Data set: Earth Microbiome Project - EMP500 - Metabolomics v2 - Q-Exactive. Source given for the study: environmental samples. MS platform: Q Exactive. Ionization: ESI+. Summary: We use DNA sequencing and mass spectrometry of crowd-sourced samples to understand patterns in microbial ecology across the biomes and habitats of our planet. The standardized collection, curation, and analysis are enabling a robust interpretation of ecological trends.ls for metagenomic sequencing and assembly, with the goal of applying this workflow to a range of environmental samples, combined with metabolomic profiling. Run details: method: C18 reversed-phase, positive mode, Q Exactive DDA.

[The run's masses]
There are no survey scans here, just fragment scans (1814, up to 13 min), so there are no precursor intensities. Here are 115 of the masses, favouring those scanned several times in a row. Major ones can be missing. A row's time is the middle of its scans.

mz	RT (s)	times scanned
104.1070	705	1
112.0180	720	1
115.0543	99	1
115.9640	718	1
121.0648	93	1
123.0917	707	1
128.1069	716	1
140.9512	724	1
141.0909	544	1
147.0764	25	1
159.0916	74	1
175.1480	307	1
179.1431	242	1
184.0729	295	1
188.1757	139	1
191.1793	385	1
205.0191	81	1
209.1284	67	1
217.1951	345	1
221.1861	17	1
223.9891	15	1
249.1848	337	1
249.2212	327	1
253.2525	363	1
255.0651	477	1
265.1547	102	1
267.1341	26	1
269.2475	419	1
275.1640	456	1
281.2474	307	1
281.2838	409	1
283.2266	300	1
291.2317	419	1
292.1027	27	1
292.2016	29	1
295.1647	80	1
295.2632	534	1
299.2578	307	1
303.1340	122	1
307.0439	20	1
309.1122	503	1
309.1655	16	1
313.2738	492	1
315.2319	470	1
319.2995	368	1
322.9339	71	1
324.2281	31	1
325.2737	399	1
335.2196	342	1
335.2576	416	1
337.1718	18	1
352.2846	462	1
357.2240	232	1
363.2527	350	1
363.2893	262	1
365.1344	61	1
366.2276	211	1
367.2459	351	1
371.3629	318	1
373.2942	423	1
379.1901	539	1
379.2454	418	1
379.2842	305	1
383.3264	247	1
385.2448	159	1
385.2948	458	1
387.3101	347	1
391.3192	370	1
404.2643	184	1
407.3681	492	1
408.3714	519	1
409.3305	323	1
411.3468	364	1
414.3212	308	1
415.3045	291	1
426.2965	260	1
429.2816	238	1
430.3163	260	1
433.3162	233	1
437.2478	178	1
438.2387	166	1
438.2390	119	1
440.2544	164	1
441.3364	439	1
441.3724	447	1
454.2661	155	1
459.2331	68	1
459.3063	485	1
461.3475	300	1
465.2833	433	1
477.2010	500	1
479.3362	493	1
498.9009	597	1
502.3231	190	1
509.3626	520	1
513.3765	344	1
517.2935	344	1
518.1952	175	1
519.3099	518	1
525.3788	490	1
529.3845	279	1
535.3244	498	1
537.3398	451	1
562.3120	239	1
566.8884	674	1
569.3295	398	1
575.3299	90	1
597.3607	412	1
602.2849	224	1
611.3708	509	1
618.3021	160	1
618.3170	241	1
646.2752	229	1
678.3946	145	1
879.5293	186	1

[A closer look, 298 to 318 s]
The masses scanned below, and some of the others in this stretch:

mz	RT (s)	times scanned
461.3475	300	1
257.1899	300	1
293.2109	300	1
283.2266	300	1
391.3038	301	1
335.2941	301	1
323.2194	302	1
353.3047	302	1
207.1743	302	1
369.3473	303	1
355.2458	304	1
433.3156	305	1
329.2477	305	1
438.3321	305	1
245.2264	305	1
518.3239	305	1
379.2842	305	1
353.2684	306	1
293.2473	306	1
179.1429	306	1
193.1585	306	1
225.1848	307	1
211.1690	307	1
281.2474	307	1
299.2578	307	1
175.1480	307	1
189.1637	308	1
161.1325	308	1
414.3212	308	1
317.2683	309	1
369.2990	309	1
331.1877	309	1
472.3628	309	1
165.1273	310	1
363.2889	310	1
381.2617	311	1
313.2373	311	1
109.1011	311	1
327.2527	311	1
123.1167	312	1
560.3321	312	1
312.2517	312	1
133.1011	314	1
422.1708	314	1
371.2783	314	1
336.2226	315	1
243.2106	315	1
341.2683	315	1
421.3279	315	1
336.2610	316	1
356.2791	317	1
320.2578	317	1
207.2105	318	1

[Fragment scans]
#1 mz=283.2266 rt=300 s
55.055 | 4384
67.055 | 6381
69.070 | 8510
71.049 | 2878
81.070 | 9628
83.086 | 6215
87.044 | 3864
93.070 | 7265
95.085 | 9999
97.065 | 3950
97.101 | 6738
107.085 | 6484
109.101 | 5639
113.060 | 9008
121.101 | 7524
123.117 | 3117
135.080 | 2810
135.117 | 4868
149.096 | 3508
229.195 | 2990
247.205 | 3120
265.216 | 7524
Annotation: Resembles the [M+H]+ spectrum of FA 18:2 (m/z 281.2475); the precursor differs by +O -CH2. Likely C17H30O3, observed as [M+H]+. Treat the relationship as a lead only.
Fragment ions:
149.096 = C10H13O+
135.080 = C9H11O+
123.117 = C9H15+ loss of C8H16O3
113.060 = C6H9O2+ loss of C11H22O
109.101 = C8H13+ loss of C9H18O3
107.085 = C8H11+ loss of C9H20O3
97.101 = C7H13+ loss of C10H18O3
97.065 = C6H9O+ loss of C11H22O2
95.085 = C7H11+ loss of C10H20O3
93.070 = C7H9+ loss of C10H22O3
87.044 = C4H7O2+ loss of C13H24O
83.086 = C6H11+
81.070 = C6H9+
71.049 = C4H7O+
69.070 = C5H9+
67.055 = C5H7+
55.055 = C4H7+

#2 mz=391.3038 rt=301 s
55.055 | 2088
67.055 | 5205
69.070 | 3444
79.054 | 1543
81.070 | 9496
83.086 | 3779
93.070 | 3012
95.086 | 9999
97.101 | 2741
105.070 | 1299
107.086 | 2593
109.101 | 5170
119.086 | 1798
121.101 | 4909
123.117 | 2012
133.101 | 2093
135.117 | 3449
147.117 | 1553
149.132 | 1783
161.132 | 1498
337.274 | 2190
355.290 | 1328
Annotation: Tentative composition C24H40NO3+. What was isolated is the M+1 isotope of that ion. (p = 0.65)

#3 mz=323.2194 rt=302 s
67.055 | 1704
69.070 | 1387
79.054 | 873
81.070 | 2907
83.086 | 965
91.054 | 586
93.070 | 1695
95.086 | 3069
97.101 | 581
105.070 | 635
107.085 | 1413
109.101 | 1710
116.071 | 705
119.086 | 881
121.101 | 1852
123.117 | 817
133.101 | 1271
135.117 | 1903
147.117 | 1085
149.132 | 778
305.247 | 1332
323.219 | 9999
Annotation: Small ions: 123.117 C9H15+, 119.086 C9H11+, 116.071 C5H10NO2+, 109.101 C8H13+, 107.085 C8H11+, 105.070 C8H9+, 97.101 C7H13+, 95.086 C7H11+, 93.070 C7H9+, 91.054 C7H7+, 83.086 C6H11+, 81.070 C6H9+, 79.054 C6H7+, 69.070 C5H9+, 67.055 C5H7+.

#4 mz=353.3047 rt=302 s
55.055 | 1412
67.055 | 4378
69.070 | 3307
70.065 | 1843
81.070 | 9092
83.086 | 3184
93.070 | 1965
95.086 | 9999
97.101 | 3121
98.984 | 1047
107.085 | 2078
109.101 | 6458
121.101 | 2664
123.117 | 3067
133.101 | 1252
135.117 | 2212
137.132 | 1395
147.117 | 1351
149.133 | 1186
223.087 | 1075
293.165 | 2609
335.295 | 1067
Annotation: Losses from the precursor: H2O to 335.295. Small ions: 149.133 C11H17+, 147.117 C11H15+, 137.132 C10H17+, 133.101 C10H13+, 123.117 C9H15+, 109.101 C8H13+, 107.085 C8H11+, 97.101 C7H13+, 95.086 C7H11+, 93.070 C7H9+, 83.086 C6H11+, 81.070 C6H9+, 70.065 C4H8N+, 69.070 C5H9+, 67.055 C5H7+.

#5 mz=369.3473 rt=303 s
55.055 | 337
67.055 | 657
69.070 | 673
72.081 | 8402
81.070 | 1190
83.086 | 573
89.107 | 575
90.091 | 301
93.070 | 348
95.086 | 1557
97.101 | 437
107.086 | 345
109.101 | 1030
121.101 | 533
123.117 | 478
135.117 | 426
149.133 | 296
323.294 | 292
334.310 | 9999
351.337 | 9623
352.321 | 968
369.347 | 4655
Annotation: Tentatively the lipid FA 18:1;O amide of putrescine (C22H44N2O2, [M+H]+). (p = 0.83).
Fragment ions:
369.347 = C22H45N2O2+ precursor
352.321 = C22H42NO2+ loss of NH3
351.337 = C22H43N2O+ loss of H2O
334.310 = C22H40NO+ loss of H2O + NH3
123.117 = C9H15+
109.101 = C8H13+
97.101 = C7H13+
95.086 = C7H11+
89.107 = C4H13N2+
83.086 = C6H11+
81.070 = C6H9+
72.081 = C4H10N+
69.070 = C5H9+
67.055 = C5H7+

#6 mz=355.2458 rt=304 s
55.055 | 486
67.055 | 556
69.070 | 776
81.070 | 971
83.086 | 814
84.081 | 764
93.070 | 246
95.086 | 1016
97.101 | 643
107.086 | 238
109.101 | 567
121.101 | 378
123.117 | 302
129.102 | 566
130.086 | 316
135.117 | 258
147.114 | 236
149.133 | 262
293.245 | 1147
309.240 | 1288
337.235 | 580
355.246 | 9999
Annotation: Tentative formulas, best first: C16H31N6O3+, score 0.63. If right, neutral C16H30N6O3, [M+H]+. Under C16H31N6O3+: fragments: 337.235 C16H29N6O2+, 309.240 C15H29N6O+, 293.245 C15H29N6+, 149.133 C11H17+, 147.114 C6H15N2O2+, 130.086 C6H12NO2+, 129.102 C6H13N2O+, 123.117 C9H15+, 109.101 C8H13+, 107.086 C8H11+, 97.101 C7H13+, 95.086 C7H11+, 93.070 C7H9+, 84.081 C5H10N+, 83.086 C6H11+, 81.070 C6H9+, 69.070 C5H9+, 67.055 C5H7+, 55.055 C4H7+. Losses from the precursor: H2O to 337.235, CH2O2 to 309.240.

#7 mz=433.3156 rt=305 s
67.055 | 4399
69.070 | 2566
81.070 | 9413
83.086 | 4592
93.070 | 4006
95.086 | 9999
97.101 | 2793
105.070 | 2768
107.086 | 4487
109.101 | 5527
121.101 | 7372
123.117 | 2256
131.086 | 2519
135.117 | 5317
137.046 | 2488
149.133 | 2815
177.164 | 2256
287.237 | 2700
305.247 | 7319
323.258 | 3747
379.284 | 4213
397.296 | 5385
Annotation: Likely formula C23H44O7 ([M+H]+, ion C23H45O7+). (p = 0.85).
Fragment ions:
397.296 = C23H41O5+ loss of 2 H2O
379.284 = C23H39O4+ loss of 3 H2O
323.258 = C20H35O3+
305.247 = C20H33O2+
287.237 = C20H31O+
177.164 = C13H21+
149.133 = C11H17+
131.086 = C10H11+
123.117 = C9H15+
109.101 = C8H13+
107.086 = C8H11+
105.070 = C8H9+
97.101 = C7H13+
95.086 = C7H11+
93.070 = C7H9+
83.086 = C6H11+
81.070 = C6H9+
69.070 = C5H9+
67.055 = C5H7+

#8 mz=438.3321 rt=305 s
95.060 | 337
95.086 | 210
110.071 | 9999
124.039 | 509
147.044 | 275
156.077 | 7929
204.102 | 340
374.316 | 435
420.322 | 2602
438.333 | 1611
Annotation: Likely formula C24H43N3O4 ([M+H]+, ion C24H44N3O4+). (p = 0.99).
Fragment ions:
438.333 = C24H44N3O4+ precursor
420.322 = C24H42N3O3+ loss of H2O
374.316 = C23H40N3O+ loss of CH2O2 + H2O
156.077 = C6H10N3O2+
124.039 = C6H6NO2+
110.071 = C5H8N3+

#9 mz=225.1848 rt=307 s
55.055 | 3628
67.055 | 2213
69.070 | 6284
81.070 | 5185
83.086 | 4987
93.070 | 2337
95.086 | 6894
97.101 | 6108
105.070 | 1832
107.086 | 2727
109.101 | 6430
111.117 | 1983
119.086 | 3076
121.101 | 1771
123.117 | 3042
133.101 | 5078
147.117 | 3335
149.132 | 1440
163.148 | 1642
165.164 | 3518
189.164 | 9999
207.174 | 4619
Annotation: Level 3: related to the [M+H-H2O]+ ion of 16-hydroxypalmitic acid, O=C(O)CCCCCCCCCCCCCCCO, with -C2H6 (-30.0470 Da). Ion formula C14H25O2+. Treat the relationship as a lead only.
Fragment ions:
207.174 = C14H23O+ loss of H2O
189.164 = C14H21+ loss of 2 H2O
165.164 = C12H21+ loss of C2H4O2
163.148 = C12H19+ loss of C2H6O2
149.132 = C11H17+ loss of C3H8O2
147.117 = C11H15+
123.117 = C9H15+ loss of C5H10O2
119.086 = C9H11+
111.117 = C8H15+ loss of C6H10O2
109.101 = C8H13+ loss of C6H12O2
107.086 = C8H11+ loss of C6H14O2
105.070 = C8H9+
97.101 = C7H13+ loss of C7H12O2
95.086 = C7H11+ loss of C7H14O2
93.070 = C7H9+ loss of C7H16O2
83.086 = C6H11+ loss of C8H14O2
81.070 = C6H9+ loss of C8H16O2
69.070 = C5H9+ loss of C9H16O2
67.055 = C5H7+ loss of C9H18O2
55.055 = C4H7+ loss of C10H18O2

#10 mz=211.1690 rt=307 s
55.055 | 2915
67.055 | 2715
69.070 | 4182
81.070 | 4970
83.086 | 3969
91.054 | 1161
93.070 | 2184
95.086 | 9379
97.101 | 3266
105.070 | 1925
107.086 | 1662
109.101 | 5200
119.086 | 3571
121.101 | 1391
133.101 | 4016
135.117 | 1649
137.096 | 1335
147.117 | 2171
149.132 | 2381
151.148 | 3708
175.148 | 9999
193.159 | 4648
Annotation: Likely the lipid FA 13:1;O (C13H24O3, [M+H-H2O]+). (p = 0.74).
Fragment ions:
193.159 = C13H21O+ loss of H2O
175.148 = C13H19+ loss of 2 H2O
151.148 = C11H19+ loss of C2H4O2
149.132 = C11H17+ loss of C2H6O2
147.117 = C11H15+
137.096 = C9H13O+ loss of C4H10O
133.101 = C10H13+
109.101 = C8H13+ loss of C5H10O2
107.086 = C8H11+ loss of C5H12O2
105.070 = C8H9+
97.101 = C7H13+ loss of C6H10O2
95.086 = C7H11+ loss of C6H12O2
93.070 = C7H9+ loss of C6H14O2
91.054 = C7H7+
83.086 = C6H11+ loss of C7H12O2
81.070 = C6H9+ loss of C7H14O2
69.070 = C5H9+ loss of C8H14O2
67.055 = C5H7+ loss of C8H16O2
55.055 = C4H7+ loss of C9H16O2

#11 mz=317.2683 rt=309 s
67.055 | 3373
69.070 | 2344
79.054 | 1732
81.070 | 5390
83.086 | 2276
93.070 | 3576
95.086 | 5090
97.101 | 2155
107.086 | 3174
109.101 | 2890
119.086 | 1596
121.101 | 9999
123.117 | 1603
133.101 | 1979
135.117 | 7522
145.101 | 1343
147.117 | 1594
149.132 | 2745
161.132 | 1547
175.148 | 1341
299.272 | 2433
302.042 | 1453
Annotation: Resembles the [M+H]+ spectrum of MG 16:1 (m/z 329.2686); the precursor differs by -C. So [M+H]+ of C18H36O4. Treat the relationship as a lead only.
Fragment ions:
161.132 = C12H17+
149.132 = C11H17+
147.117 = C11H15+
145.101 = C11H13+
133.101 = C10H13+
123.117 = C9H15+
119.086 = C9H11+
109.101 = C8H13+
107.086 = C8H11+
97.101 = C7H13+
95.086 = C7H11+
93.070 = C7H9+
83.086 = C6H11+
81.070 = C6H9+
79.054 = C6H7+
69.070 = C5H9+
67.055 = C5H7+

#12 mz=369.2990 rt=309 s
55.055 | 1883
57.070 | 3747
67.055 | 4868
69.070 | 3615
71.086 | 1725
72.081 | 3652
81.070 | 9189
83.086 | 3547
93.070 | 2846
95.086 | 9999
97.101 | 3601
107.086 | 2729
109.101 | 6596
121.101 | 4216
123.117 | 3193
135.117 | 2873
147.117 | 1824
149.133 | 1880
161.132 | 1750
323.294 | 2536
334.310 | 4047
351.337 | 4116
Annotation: The ion is C22H41O4+. (p = 0.99).
Fragment ions:
323.294 = C21H39O2+ loss of CH2O2
161.132 = C12H17+
149.133 = C11H17+
147.117 = C11H15+
123.117 = C9H15+
109.101 = C8H13+
107.086 = C8H11+
97.101 = C7H13+
95.086 = C7H11+
93.070 = C7H9+
83.086 = C6H11+
81.070 = C6H9+
71.086 = C5H11+
69.070 = C5H9+
67.055 = C5H7+
57.070 = C4H9+
55.055 = C4H7+

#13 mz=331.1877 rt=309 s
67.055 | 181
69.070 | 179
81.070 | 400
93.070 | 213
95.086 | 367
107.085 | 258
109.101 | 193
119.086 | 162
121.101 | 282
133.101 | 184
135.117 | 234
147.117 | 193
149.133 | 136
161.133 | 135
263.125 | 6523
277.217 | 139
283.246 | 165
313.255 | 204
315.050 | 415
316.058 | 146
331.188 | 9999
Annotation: Tentative composition C18H28NaO4+. (p = 0.80).
Fragment ions:
331.188 = C18H28NaO4+ precursor
263.125 = C13H20NaO4+ loss of C5H8
95.086 = C7H11+
81.070 = C6H9+

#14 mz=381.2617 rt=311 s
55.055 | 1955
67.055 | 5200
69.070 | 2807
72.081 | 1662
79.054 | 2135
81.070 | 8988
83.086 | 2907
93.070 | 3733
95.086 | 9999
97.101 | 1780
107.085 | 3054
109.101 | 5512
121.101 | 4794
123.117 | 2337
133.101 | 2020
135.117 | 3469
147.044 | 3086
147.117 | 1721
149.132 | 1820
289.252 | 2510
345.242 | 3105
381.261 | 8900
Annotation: Likely formula C20H38O5 ([M+Na]+, ion C20H38NaO5+). Another ion of the same compound would help confirm this. (p = 0.72).
Fragment ions:
381.261 = C20H38NaO5+ precursor
289.252 = C20H33O+
149.132 = C11H17+
147.117 = C11H15+
133.101 = C10H13+
123.117 = C9H15+
109.101 = C8H13+
107.085 = C8H11+
97.101 = C7H13+
95.086 = C7H11+
93.070 = C7H9+
83.086 = C6H11+
81.070 = C6H9+
79.054 = C6H7+
69.070 = C5H9+
67.055 = C5H7+
55.055 = C4H7+

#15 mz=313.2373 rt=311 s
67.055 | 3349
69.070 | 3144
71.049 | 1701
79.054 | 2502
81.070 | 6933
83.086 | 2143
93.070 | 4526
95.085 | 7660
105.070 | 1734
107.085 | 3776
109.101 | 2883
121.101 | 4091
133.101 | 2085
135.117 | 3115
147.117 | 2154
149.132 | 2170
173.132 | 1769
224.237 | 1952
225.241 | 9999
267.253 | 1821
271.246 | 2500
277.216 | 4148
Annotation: The ion is C18H33O4+. (p = 1.00).
Fragment ions:
277.216 = C18H29O2+ loss of 2 H2O
149.132 = C11H17+ loss of C7H16O4
147.117 = C11H15+
133.101 = C10H13+
109.101 = C8H13+
107.085 = C8H11+
105.070 = C8H9+
95.085 = C7H11+
93.070 = C7H9+
83.086 = C6H11+
81.070 = C6H9+
79.054 = C6H7+
71.049 = C4H7O+
69.070 = C5H9+
67.055 = C5H7+

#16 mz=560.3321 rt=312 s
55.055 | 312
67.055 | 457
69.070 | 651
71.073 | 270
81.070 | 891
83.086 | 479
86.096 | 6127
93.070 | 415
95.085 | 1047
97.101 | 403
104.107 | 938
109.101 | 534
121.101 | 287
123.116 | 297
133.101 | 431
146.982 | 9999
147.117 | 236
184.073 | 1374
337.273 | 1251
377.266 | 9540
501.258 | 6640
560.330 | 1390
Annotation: Likely formula C26H52NO8P ([M+Na]+, ion C26H52NNaO8P+). (p = 0.93). Likely class: Glycerophospholipids.
Fragment ions:
560.330 = C26H52NNaO8P+ precursor
501.258 = C23H43NaO8P+ loss of C3H9N
377.266 = C21H38NaO4+ loss of C5H14NO4P
337.273 = C21H37O3+
146.982 = C2H5NaO4P+
133.101 = C10H13+
109.101 = C8H13+
104.107 = C5H14NO+
97.101 = C7H13+
95.085 = C7H11+
93.070 = C7H9+
86.096 = C5H12N+
83.086 = C6H11+
81.070 = C6H9+
69.070 = C5H9+
67.055 = C5H7+

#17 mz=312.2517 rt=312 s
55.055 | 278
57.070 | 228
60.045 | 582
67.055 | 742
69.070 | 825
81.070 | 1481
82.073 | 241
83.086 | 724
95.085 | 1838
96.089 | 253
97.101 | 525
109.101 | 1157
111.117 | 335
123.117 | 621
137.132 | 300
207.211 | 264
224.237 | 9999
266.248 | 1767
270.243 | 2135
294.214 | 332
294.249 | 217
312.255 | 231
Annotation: Likely formula C18H33NO3 ([M+H]+, ion C18H34NO3+). (p = 0.74).
Fragment ions:
312.255 = C18H34NO3+ precursor
270.243 = C16H32NO2+ loss of C2H2O
266.248 = C17H32NO+ loss of CH2O2
224.237 = C15H30N+ loss of C3H4O3
123.117 = C9H15+ loss of C9H19NO3
109.101 = C8H13+
97.101 = C7H13+
95.085 = C7H11+
83.086 = C6H11+
81.070 = C6H9+
69.070 = C5H9+
67.055 = C5H7+
60.045 = C2H6NO+
Candidates for C18H33NO3 [M+H]+, with the chance of each:
CCCCCCC=CCCCCCCC(NC(C)=O)C(=O)O (in silico), p=16%
something else, p=84%

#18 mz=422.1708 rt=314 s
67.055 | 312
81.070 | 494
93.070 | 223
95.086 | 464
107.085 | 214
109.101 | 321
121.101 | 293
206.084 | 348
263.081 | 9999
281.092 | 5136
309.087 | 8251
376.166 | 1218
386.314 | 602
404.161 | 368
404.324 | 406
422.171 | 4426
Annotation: Likely formula C23H23N3O5 ([M+H]+, ion C23H24N3O5+). (p = 0.77).
Fragment ions:
422.171 = C23H24N3O5+ precursor
376.166 = C22H22N3O3+ loss of CH2O2
309.087 = C17H13N2O4+ loss of C6H11NO
281.092 = C16H13N2O3+ loss of C7H11NO2
263.081 = C16H11N2O2+ loss of C7H13NO3
95.086 = C7H11+
81.070 = C6H9+

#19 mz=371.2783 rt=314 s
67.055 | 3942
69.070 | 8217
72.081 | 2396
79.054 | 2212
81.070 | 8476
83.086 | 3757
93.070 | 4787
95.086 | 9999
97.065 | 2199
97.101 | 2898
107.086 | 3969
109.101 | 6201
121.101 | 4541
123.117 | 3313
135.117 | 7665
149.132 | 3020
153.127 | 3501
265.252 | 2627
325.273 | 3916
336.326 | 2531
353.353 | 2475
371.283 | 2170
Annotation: Tentative composition C21H39O5+. (p = 0.83).
Fragment ions:
371.283 = C21H39O5+ precursor
325.273 = C20H37O3+ loss of CH2O2
265.252 = C18H33O+ loss of C3H6O4
153.127 = C10H17O+
149.132 = C11H17+
123.117 = C9H15+
109.101 = C8H13+
107.086 = C8H11+
97.101 = C7H13+
97.065 = C6H9O+
95.086 = C7H11+
93.070 = C7H9+
83.086 = C6H11+
81.070 = C6H9+
79.054 = C6H7+
69.070 = C5H9+
67.055 = C5H7+

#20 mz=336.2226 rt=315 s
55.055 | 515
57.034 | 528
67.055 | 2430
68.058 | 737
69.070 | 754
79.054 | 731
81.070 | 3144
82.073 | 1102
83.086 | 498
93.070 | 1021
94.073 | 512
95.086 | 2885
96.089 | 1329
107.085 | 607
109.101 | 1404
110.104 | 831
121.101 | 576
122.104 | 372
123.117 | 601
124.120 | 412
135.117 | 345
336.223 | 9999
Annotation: Tentative composition C18H32NaO4+. What was isolated is the M+1 isotope of that ion. (p = 0.67)

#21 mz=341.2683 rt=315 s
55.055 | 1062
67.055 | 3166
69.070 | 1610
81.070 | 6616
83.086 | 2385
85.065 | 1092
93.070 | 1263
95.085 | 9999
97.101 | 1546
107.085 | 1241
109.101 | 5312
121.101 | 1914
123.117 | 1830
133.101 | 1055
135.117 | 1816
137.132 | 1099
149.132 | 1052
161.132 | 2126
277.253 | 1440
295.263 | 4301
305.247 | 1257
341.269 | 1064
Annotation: Appears at about the same time as scan 14, and the two masses fit one molecule, C20H38O5, as [M+Na]+ there and [M+H-H2O]+ here. So this ion is probably C20H37O4+.
Fragment ions:
341.269 = C20H37O4+ precursor
305.247 = C20H33O2+ loss of 2 H2O
161.132 = C12H17+
149.132 = C11H17+ loss of C9H20O4
137.132 = C10H17+
133.101 = C10H13+
123.117 = C9H15+
109.101 = C8H13+
107.085 = C8H11+
97.101 = C7H13+
95.085 = C7H11+
93.070 = C7H9+
85.065 = C5H9O+
83.086 = C6H11+
81.070 = C6H9+
67.055 = C5H7+

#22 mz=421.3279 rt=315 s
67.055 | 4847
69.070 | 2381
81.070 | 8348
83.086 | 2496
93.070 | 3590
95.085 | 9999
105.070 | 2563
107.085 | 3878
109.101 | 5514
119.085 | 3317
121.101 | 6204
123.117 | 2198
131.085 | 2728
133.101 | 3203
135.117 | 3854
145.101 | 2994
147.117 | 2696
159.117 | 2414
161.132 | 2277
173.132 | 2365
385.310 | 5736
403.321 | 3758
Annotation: Small ions: 173.132 C13H17+, 161.132 C12H17+, 159.117 C12H15+, 147.117 C11H15+, 145.101 C11H13+, 133.101 C10H13+, 131.085 C10H11+, 123.117 C9H15+, 119.085 C9H11+, 109.101 C8H13+, 107.085 C8H11+, 105.070 C8H9+, 95.085 C7H11+, 93.070 C7H9+, 83.086 C6H11+, 81.070 C6H9+, 69.070 C5H9+, 67.055 C5H7+.

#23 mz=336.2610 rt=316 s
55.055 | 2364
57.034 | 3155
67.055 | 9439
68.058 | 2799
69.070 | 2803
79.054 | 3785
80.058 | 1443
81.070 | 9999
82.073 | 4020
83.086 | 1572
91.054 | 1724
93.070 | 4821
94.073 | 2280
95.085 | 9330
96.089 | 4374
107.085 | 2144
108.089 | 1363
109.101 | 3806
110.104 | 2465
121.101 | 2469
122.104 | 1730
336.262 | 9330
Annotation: Tentatively the lipid MG 18:3 (C21H36O4, [M+H-H2O]+). What was isolated is the M+1 isotope of that ion. (p = 0.56)

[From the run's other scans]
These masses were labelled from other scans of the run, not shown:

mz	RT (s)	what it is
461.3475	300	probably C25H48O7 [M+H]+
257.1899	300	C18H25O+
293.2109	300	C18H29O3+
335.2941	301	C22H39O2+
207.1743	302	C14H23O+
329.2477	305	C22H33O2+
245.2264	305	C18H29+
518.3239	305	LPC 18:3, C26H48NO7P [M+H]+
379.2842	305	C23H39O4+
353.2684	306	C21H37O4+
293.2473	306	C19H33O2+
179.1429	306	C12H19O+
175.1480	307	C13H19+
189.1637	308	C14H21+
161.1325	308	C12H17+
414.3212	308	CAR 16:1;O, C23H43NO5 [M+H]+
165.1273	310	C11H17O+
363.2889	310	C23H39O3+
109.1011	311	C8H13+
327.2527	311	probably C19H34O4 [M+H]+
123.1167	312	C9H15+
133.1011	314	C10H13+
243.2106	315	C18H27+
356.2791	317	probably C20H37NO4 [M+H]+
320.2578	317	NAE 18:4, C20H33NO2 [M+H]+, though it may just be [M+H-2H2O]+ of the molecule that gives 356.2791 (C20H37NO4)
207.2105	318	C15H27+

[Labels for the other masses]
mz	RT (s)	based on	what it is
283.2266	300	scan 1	probably C17H30O3 [M+H]+
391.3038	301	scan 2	perhaps an isotope peak of C24H40NO3+
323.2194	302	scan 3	unassigned
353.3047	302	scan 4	unassigned
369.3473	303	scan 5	tentatively FA 18:1;O amide of putrescine, C22H44N2O2 [M+H]+
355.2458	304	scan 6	unassigned
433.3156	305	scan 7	probably C23H44O7 [M+H]+
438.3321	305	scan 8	probably C24H43N3O4 [M+H]+
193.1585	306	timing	probably [M+H-2H2O]+ of the molecule that gives 211.1690 (likely FA 13:1;O)
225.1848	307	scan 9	C14H25O2+
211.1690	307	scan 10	likely FA 13:1;O, C13H24O3 [M+H-H2O]+
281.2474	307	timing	probably [M+H-2H2O]+ of the molecule that gives 317.2683 (C18H36O4)
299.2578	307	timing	probably [M+H-H2O]+ of the molecule that gives 317.2683 (C18H36O4)
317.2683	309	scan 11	probably C18H36O4 [M+H]+
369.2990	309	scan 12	C22H41O4+
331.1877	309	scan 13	tentatively C18H28NaO4+
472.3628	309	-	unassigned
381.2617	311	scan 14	probably C20H38O5 [M+Na]+
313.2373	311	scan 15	C18H33O4+
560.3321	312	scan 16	probably C26H52NO8P [M+Na]+
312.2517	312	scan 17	probably C18H33NO3 [M+H]+
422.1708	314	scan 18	probably C23H23N3O5 [M+H]+
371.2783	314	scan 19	tentatively C21H39O5+
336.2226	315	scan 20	perhaps an isotope peak of C18H32NaO4+
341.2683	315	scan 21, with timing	probably [M+H-H2O]+ of the molecule that gives 381.2617 (C20H38O5)
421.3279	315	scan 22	unassigned
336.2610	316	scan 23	perhaps an isotope peak of C21H35O3+

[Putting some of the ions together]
- At 307 s, 2 masses probably come from one molecule, likely FA 13:1;O (C13H24O3): 211.1690 [M+H-H2O]+ and 193.1585 [M+H-2H2O]+.
- At 309 s, 3 masses probably come from one molecule, C18H36O4: 317.2683 [M+H]+, 299.2578 [M+H-H2O]+ and 281.2474 [M+H-2H2O]+.
- At 311 s, 2 masses probably come from one molecule, C20H38O5: 381.2617 [M+Na]+ and 341.2683 [M+H-H2O]+.